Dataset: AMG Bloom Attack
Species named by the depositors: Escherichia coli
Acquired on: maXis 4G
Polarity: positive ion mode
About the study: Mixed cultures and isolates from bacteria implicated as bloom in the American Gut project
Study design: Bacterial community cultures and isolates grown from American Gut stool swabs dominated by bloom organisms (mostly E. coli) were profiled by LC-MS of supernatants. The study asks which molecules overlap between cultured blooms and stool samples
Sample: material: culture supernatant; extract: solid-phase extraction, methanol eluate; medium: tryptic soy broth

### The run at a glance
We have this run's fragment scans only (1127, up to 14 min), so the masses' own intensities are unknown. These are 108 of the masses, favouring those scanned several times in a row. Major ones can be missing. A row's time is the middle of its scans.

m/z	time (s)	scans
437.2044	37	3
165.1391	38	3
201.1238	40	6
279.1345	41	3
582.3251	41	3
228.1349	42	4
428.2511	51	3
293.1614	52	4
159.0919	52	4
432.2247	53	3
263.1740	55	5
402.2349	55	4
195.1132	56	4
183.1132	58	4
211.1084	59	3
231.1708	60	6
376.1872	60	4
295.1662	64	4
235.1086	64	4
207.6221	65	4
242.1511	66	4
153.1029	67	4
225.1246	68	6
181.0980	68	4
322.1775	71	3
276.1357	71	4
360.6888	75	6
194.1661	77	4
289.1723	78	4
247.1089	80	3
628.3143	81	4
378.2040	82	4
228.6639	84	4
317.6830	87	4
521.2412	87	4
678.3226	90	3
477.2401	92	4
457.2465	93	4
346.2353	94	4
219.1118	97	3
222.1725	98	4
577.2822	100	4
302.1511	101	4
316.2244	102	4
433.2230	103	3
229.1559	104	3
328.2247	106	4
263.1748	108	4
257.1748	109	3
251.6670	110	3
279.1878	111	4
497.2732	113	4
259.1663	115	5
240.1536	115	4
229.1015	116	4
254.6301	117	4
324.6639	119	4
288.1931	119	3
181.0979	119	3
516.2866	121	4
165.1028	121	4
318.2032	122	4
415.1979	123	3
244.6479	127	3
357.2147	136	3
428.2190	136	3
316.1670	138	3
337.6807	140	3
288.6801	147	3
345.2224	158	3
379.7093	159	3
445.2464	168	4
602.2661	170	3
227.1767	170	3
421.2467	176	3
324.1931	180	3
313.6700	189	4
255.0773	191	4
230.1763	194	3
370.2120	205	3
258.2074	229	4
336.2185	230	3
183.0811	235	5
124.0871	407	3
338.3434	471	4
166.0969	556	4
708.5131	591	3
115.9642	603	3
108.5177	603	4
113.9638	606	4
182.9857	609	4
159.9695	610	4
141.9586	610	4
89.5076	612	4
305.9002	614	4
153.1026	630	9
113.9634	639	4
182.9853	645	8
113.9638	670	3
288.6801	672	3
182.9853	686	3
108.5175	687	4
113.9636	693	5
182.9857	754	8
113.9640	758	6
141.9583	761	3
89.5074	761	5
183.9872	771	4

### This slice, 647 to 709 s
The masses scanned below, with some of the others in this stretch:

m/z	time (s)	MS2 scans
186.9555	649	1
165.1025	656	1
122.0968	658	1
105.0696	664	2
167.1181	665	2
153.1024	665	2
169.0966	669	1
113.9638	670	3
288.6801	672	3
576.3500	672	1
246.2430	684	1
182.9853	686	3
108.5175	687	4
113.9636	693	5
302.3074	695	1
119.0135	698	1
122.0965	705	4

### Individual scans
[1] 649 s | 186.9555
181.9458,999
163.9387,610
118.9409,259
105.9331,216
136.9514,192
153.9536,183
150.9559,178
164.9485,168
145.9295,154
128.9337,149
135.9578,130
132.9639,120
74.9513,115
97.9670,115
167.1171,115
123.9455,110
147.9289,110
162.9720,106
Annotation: Ion formula probably C4H5Cl2O4+. This scan alone may not settle the call. Some main peaks are unassigned, so the spectrum may be mixed.

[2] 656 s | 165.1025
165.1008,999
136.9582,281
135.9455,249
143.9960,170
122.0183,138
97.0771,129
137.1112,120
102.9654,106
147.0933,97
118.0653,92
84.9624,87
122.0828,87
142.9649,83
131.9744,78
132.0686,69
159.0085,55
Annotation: Ion formula probably C9H13N2O+. This scan alone may not settle the call.

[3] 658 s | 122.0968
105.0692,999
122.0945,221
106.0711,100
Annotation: Composition C8H12N+; not identified further.
Assigned peaks:
- m/z 105.0692 C8H9+ (NH3 lost)

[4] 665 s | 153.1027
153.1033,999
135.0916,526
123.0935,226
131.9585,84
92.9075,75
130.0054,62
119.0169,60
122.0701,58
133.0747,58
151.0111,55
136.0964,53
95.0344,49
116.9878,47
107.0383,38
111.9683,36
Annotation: Ion formula probably C8H13N2O+.

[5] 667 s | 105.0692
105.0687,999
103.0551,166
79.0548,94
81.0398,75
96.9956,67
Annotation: Composition C8H9+; not identified further. This scan alone may not settle the call.

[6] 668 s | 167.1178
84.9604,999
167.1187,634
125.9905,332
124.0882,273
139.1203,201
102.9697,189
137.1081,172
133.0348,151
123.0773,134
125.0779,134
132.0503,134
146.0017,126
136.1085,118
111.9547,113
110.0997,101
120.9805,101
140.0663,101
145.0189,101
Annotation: Ion formula probably C9H15N2O+. This scan alone may not settle the call. Some main peaks are unassigned, so the spectrum may be mixed.

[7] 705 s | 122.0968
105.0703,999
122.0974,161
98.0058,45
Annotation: Composition C8H12N+; not identified further.
Assigned peaks:
- m/z 105.0703 C8H9+ (NH3 lost)
- m/z 122.0974 C8H12N+ precursor

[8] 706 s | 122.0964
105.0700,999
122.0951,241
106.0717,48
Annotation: Composition C8H12N+; not identified further.
Assigned peaks:
- m/z 105.0700 C8H9+ (NH3 lost)
- m/z 122.0951 C8H12N+ precursor

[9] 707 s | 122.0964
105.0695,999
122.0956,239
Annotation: Composition C8H12N+; not identified further. Likely class: Benzene and substituted derivatives.
Assigned peaks:
- m/z 105.0695 C8H9+ (NH3 lost)
- m/z 122.0956 C8H12N+ precursor

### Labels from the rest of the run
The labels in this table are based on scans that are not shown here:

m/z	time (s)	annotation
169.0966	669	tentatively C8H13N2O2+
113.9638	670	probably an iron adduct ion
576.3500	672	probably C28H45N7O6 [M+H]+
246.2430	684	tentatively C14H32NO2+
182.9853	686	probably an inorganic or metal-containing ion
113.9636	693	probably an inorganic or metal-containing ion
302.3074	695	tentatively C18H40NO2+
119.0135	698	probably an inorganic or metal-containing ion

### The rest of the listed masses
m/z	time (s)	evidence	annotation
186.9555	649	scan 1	tentatively C4H5Cl2O4+ (the spectrum may be mixed)
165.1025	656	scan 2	tentatively C9H13N2O+
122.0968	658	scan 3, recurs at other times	C8H12N+ (perhaps background, or a peak's tail)
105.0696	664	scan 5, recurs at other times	probably C8H9+ (perhaps background, or a peak's tail)
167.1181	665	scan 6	tentatively C9H15N2O+ (the spectrum may be mixed)
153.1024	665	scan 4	tentatively C8H13N2O+
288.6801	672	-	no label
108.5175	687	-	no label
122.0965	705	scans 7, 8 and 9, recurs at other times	C8H12N+ (perhaps background, or a peak's tail)